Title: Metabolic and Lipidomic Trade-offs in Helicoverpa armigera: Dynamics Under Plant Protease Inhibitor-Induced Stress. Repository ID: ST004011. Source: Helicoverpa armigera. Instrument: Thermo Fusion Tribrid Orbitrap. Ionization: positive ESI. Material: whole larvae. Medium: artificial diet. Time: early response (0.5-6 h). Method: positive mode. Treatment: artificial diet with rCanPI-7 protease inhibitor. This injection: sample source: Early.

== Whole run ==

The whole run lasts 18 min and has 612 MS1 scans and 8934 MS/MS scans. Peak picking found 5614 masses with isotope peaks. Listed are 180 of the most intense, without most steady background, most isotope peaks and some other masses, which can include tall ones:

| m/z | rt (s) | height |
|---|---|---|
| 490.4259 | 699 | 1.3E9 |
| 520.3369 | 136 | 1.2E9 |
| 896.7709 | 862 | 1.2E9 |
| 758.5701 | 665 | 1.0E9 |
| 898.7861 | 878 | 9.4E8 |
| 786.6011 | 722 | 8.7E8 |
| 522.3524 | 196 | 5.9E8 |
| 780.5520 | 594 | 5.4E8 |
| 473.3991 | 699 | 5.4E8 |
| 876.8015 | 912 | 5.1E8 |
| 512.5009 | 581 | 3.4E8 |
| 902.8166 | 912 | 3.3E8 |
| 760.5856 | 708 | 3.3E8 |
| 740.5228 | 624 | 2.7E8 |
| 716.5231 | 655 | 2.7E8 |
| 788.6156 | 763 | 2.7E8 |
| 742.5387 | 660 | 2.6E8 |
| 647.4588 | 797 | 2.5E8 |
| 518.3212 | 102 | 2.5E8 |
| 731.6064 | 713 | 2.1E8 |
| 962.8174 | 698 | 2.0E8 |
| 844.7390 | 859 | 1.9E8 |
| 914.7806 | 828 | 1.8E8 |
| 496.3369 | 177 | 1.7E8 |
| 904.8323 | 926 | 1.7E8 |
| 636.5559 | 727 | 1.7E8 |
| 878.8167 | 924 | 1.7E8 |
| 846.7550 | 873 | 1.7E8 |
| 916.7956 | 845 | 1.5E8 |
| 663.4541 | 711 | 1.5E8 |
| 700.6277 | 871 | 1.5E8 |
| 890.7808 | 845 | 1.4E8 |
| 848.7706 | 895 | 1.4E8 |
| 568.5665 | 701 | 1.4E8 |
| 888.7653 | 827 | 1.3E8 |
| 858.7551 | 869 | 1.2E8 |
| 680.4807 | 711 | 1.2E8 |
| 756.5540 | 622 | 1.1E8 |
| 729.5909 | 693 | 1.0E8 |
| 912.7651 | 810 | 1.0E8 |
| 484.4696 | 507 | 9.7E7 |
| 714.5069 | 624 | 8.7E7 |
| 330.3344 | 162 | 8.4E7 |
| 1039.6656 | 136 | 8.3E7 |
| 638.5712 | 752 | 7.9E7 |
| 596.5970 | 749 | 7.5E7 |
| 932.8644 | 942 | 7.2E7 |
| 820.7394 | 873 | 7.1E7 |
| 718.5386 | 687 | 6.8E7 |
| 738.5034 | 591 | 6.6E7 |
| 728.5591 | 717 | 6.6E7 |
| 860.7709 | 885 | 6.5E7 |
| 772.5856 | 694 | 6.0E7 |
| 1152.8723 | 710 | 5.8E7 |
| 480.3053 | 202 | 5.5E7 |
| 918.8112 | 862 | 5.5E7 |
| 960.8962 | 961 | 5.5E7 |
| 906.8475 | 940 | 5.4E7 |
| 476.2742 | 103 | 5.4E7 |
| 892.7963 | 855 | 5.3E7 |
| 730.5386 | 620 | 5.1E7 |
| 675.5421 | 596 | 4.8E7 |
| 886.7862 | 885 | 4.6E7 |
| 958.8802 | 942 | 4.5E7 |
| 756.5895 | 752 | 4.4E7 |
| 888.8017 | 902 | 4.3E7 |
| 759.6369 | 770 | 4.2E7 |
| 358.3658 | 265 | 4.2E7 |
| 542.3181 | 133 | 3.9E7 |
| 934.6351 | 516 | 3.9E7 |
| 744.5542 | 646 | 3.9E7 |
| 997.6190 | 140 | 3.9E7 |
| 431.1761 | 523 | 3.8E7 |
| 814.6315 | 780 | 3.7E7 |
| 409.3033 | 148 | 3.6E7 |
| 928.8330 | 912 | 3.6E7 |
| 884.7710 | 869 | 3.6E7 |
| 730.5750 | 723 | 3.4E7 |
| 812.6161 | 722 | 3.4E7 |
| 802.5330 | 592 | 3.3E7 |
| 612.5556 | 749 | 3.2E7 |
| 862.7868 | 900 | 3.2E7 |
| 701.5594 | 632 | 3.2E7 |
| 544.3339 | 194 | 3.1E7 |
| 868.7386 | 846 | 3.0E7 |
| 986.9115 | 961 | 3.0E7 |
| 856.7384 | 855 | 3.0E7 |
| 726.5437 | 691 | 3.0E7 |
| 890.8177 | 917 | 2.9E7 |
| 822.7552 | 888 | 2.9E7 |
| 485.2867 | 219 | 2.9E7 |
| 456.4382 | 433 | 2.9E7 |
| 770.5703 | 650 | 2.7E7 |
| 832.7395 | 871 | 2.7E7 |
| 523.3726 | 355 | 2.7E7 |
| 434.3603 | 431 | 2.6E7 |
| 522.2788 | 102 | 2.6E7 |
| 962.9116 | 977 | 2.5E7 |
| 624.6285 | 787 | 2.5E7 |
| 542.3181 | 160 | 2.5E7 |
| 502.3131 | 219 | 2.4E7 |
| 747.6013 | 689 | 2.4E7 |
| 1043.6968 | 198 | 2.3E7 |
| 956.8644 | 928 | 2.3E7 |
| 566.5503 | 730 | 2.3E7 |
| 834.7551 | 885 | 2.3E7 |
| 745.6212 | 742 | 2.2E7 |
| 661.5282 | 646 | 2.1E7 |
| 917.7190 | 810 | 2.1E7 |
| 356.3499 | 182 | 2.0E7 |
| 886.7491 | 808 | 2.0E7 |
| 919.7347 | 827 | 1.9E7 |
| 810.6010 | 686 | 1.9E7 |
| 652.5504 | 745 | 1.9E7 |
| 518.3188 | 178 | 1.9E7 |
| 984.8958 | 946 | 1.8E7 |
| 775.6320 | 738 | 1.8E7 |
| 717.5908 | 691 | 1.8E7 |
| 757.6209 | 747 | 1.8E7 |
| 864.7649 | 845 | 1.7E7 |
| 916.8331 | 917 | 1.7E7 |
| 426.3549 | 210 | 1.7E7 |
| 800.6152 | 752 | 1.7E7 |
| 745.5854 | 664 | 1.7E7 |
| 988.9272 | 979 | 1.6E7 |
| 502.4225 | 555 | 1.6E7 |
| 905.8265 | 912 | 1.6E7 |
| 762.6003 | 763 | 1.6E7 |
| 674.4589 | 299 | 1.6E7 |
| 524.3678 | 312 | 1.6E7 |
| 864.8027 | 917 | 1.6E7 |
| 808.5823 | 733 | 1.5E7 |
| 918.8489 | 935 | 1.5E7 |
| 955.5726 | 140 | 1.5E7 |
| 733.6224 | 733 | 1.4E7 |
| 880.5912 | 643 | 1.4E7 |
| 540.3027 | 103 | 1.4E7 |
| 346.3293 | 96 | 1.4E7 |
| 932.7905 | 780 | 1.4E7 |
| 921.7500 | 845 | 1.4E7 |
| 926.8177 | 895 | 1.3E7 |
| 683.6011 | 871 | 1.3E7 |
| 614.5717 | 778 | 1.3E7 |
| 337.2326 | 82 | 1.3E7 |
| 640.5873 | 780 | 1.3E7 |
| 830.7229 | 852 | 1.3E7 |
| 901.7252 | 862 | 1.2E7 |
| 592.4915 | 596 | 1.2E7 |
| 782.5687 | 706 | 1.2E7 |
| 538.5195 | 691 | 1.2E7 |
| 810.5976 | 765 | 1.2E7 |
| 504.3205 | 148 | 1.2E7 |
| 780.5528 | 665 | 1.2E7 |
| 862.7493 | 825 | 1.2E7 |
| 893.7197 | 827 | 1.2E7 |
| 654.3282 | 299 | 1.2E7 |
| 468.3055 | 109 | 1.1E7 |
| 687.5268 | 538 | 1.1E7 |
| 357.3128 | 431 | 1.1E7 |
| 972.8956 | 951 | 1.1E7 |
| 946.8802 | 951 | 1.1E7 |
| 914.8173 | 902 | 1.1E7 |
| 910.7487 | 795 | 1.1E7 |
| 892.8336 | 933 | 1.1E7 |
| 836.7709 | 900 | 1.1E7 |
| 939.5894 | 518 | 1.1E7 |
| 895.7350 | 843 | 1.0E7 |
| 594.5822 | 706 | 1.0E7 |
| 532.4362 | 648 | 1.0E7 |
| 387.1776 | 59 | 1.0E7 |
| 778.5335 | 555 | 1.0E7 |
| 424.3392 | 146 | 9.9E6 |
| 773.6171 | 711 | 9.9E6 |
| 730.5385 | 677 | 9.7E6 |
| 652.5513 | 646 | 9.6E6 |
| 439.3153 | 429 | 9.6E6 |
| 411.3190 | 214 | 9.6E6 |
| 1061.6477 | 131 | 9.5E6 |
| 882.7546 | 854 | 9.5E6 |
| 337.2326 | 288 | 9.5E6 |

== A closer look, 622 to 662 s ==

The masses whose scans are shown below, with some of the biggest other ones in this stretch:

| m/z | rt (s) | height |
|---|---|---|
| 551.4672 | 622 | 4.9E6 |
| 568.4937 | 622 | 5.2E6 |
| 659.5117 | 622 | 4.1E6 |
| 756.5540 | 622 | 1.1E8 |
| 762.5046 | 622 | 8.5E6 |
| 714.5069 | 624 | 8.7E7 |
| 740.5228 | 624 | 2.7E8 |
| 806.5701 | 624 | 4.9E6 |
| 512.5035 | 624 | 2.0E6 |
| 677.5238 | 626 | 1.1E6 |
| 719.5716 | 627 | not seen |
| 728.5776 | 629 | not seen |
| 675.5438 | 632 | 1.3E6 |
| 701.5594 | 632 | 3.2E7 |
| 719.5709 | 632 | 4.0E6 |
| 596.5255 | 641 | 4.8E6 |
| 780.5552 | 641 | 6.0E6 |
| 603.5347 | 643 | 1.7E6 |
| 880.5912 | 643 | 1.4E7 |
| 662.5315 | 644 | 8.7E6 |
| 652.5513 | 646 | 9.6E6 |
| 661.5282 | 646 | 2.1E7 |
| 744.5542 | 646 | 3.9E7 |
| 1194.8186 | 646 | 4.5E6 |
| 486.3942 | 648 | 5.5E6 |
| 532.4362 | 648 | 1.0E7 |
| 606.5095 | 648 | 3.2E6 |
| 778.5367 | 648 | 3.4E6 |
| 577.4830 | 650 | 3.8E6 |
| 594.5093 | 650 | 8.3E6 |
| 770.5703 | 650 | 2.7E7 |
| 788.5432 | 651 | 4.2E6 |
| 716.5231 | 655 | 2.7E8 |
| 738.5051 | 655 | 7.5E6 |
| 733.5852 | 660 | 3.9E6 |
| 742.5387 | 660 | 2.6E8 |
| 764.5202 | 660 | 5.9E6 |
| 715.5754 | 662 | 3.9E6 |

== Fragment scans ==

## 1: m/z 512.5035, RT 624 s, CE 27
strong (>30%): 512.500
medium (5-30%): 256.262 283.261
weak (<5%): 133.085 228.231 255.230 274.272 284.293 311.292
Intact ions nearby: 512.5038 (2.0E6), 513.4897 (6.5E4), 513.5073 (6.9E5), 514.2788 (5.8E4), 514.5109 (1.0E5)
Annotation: The ion is C32H66NO3+. Estimated probability 0.99.
Fragment ions:
- 228.231 C14H30NO+
- 255.230 C16H31O2+
- 256.262 C16H34NO+
- 283.261 C18H35O2+
- 284.293 C18H38NO+
- 311.292 C20H39O2+
- 512.500 C32H66NO3+ (precursor)

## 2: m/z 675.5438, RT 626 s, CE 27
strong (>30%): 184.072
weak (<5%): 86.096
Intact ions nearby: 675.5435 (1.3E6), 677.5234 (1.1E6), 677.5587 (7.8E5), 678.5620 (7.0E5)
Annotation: Level 3: SM 32:1;O2 | C37H75N2O6P | [M+H]+. Sum composition; the individual chains are not resolved.
Fragment ions:
- 184.072 C5H15NO4P+

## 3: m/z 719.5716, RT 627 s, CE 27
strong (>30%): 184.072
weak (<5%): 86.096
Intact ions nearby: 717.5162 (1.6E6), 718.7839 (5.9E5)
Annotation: The ion is C39H80N2O7P+. This ion alone may not settle the call. Estimated probability 0.98.
Fragment ions:
- 184.072 C5H15NO4P+

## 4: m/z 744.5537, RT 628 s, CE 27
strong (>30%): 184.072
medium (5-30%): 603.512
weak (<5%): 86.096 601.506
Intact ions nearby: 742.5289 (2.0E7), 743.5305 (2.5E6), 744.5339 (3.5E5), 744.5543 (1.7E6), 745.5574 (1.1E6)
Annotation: The ion is C41H79NO8P+. Estimated probability 1.00. Likely class: Glycerophospholipids.
Fragment ions:
- 184.072 C5H15NO4P+

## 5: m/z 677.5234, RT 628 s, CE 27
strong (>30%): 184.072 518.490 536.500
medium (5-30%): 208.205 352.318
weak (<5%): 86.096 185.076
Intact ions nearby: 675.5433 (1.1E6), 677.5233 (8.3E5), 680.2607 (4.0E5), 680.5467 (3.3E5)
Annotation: Ion formula probably C36H74N2O7P+. This ion alone may not settle the call. Estimated probability 0.86.
Fragment ions:
- 184.072 C5H15NO4P+
- 208.205 C14H26N+
- 352.318 C22H42NO2+
- 518.490 C34H64NO2+
- 536.500 C34H66NO3+

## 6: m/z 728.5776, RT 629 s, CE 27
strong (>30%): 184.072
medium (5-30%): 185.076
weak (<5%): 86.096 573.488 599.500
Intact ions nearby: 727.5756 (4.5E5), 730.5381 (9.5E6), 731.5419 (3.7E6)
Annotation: Lipid SM 36:3;O2 (C41H79N2O6P, [M+H]+); chains and positions are not fixed. What was isolated is the M+1 isotope of that ion. Estimated probability 0.91.

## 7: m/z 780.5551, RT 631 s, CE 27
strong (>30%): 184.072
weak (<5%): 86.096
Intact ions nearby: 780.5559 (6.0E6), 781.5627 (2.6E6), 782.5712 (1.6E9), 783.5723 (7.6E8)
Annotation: Likely formula C44H78NO8P ([M+H]+, ion C44H79NO8P+). Estimated probability 1.00. Likely class: Glycerophospholipids.
Fragment ions:
- 184.072 C5H15NO4P+

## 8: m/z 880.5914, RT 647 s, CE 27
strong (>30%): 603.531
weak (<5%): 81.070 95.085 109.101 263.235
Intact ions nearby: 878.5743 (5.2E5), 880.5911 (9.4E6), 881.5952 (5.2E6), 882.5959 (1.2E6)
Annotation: Level 3: PI 36:2 | C45H83O13P | [M+NH4]+.
Fragment ions:
- 603.531 C39H71O4+

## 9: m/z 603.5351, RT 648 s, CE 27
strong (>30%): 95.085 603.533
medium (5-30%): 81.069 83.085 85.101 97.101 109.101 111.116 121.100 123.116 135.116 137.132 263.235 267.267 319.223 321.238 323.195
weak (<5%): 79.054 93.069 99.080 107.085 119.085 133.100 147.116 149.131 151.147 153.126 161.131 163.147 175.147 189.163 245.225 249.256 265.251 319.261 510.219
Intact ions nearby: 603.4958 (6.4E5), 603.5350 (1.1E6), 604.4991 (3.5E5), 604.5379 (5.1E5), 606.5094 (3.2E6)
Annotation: Likely formula C39H72O5 ([M+H-H2O]+, ion C39H71O4+). Estimated probability 0.86. Likely class: Glycerolipids.
Fragment ions:
- 79.054 C6H7+
- 81.069 C6H9+
- 83.085 C6H11+
- 85.101 C6H13+
- 93.069 C7H9+
- 95.085 C7H11+
- 97.101 C7H13+
- 99.080 C6H11O+
- 107.085 C8H11+
- 109.101 C8H13+
- 111.116 C8H15+
- 119.085 C9H11+
- 121.100 C9H13+
- 123.116 C9H15+
- 133.100 C10H13+
- 135.116 C10H15+
- 137.132 C10H17+
- 147.116 C11H15+
- 149.131 C11H17+
- 151.147 C11H19+
- 153.126 C10H17O+
- 161.131 C12H17+
- 163.147 C12H19+
- 175.147 C13H19+
- 189.163 C14H21+
- 245.225 C18H29+
- 249.256 C18H33+
- 263.235 C18H31O+
- 265.251 C18H33O+
- 267.267 C18H35O+
- 319.223 C20H31O3+
- 319.261 C21H35O2+
- 321.238 C20H33O3+
- 603.533 C39H71O4+ (precursor)

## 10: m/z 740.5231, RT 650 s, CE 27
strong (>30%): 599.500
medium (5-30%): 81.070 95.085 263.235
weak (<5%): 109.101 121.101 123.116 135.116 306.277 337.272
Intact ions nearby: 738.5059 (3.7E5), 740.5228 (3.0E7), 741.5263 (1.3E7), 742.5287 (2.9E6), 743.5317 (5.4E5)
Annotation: phosphatidylethanolamine; PE 36:4; C41H74NO8P; [M+H]+. Only the total of carbons and double bonds is known.
Fragment ions:
- 81.070 C6H9+
- 95.085 C7H11+
- 263.235 C18H31O+
- 599.500 C39H67O4+

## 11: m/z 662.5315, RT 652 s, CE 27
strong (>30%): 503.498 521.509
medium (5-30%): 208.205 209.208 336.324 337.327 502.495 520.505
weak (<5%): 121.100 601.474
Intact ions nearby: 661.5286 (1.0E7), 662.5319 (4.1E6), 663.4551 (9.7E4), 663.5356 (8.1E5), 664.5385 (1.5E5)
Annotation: The ion is C36H74N2O6P+. What was isolated is the M+1 isotope of that ion.

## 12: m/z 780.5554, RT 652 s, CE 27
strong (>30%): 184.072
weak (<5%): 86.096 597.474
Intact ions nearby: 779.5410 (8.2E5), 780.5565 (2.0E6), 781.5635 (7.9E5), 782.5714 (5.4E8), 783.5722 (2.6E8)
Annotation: [M+H]+ of PC 36:5, C44H78NO8P (rule-based lipid annotation).
Fragment ions:
- 184.072 C5H15NO4P+

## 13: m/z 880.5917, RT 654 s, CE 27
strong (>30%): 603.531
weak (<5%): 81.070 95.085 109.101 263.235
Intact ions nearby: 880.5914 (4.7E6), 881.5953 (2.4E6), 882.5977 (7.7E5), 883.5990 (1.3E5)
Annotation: [M+NH4]+ of PI 36:2, C45H83O13P (rule-based lipid annotation).
Fragment ions:
- 603.531 C39H71O4+

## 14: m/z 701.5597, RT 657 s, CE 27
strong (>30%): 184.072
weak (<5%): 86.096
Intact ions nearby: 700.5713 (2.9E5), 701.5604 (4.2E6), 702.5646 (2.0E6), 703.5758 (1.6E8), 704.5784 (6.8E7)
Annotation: Likely formula C39H77N2O6P ([M+H]+, ion C39H78N2O6P+). Estimated probability 1.00. Likely class: Sphingolipids.
Fragment ions:
- 184.072 C5H15NO4P+

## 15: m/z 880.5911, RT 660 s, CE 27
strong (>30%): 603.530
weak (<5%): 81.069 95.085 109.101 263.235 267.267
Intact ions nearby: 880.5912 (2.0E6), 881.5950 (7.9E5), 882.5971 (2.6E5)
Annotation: PI 36:2, C45H83O13P, [M+NH4]+; phosphatidylinositol by its class-specific fragments.
Fragment ions:
- 603.530 C39H71O4+

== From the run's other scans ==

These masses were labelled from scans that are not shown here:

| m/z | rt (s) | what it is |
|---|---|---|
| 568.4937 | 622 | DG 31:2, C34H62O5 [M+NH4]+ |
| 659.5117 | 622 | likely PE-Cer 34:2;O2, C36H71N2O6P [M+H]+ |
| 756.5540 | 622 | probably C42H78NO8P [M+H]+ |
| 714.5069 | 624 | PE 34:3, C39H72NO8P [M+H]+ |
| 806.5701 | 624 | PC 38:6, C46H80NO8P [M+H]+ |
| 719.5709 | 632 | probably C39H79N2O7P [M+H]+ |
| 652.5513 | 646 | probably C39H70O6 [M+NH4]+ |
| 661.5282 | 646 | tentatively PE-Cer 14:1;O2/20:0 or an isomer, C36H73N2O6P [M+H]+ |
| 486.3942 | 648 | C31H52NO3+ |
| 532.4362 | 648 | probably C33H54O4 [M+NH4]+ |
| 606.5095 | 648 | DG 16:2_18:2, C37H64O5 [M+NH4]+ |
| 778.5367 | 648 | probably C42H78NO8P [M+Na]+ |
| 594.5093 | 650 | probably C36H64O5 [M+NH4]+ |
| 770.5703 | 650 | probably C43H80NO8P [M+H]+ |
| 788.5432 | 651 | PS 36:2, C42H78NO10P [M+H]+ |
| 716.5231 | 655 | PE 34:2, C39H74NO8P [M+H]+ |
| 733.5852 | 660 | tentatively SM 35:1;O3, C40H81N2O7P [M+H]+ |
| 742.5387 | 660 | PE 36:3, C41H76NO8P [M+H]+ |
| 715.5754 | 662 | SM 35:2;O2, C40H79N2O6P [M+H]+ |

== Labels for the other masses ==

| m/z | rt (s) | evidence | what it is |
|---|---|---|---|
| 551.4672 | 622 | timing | probably [M+H]+ of the molecule that gives 568.4937 (DG 31:2) |
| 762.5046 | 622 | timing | probably [M+Na]+ of the molecule that gives 740.5228 (PE 36:4) |
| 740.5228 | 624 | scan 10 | PE 36:4, C41H74NO8P [M+H]+ |
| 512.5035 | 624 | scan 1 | C32H66NO3+ |
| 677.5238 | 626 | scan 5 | tentatively C36H74N2O7P+ |
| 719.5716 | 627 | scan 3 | probably C39H80N2O7P+ (not in the survey scan, so doubtful) |
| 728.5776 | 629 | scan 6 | perhaps an isotope peak of C41H80N2O6P+ (not in the survey scan, so doubtful) |
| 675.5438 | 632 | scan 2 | SM 32:1;O2, C37H75N2O6P [M+H]+ |
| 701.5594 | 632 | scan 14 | probably C39H77N2O6P [M+H]+ |
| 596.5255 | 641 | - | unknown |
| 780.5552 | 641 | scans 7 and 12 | PC 36:5, C44H78NO8P [M+H]+ |
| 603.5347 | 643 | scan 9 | probably C39H72O5 [M+H-H2O]+ |
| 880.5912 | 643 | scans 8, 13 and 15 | PI 36:2, C45H83O13P [M+NH4]+ |
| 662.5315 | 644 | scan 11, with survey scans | probably an isotope peak of 661.5282 |
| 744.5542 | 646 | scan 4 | C41H79NO8P+ |
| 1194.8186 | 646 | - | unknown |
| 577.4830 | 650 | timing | probably [M+H]+ of the molecule that gives 594.5093 (C36H64O5) |
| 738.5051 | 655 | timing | probably [M+Na]+ of the molecule that gives 716.5231 (PE 34:2) |
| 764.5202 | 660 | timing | probably [M+Na]+ of the molecule that gives 742.5387 (PE 36:3) |

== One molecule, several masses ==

- At 622 s, 2 masses probably come from one molecule, DG 31:2 (C34H62O5): 568.4937 [M+NH4]+ and 551.4672 [M+H]+.
- At 624 s, 2 masses probably come from one molecule, PE 36:4 (C41H74NO8P): 740.5228 [M+H]+ and 762.5046 [M+Na]+.
- At 650 s, 2 masses probably come from one molecule, C36H64O5: 594.5093 [M+NH4]+ and 577.4830 [M+H]+.
- At 655 s, 2 masses probably come from one molecule, PE 34:2 (C39H74NO8P): 716.5231 [M+H]+ and 738.5051 [M+Na]+.
- At 660 s, 2 masses probably come from one molecule, PE 36:3 (C41H76NO8P): 742.5387 [M+H]+ and 764.5202 [M+Na]+.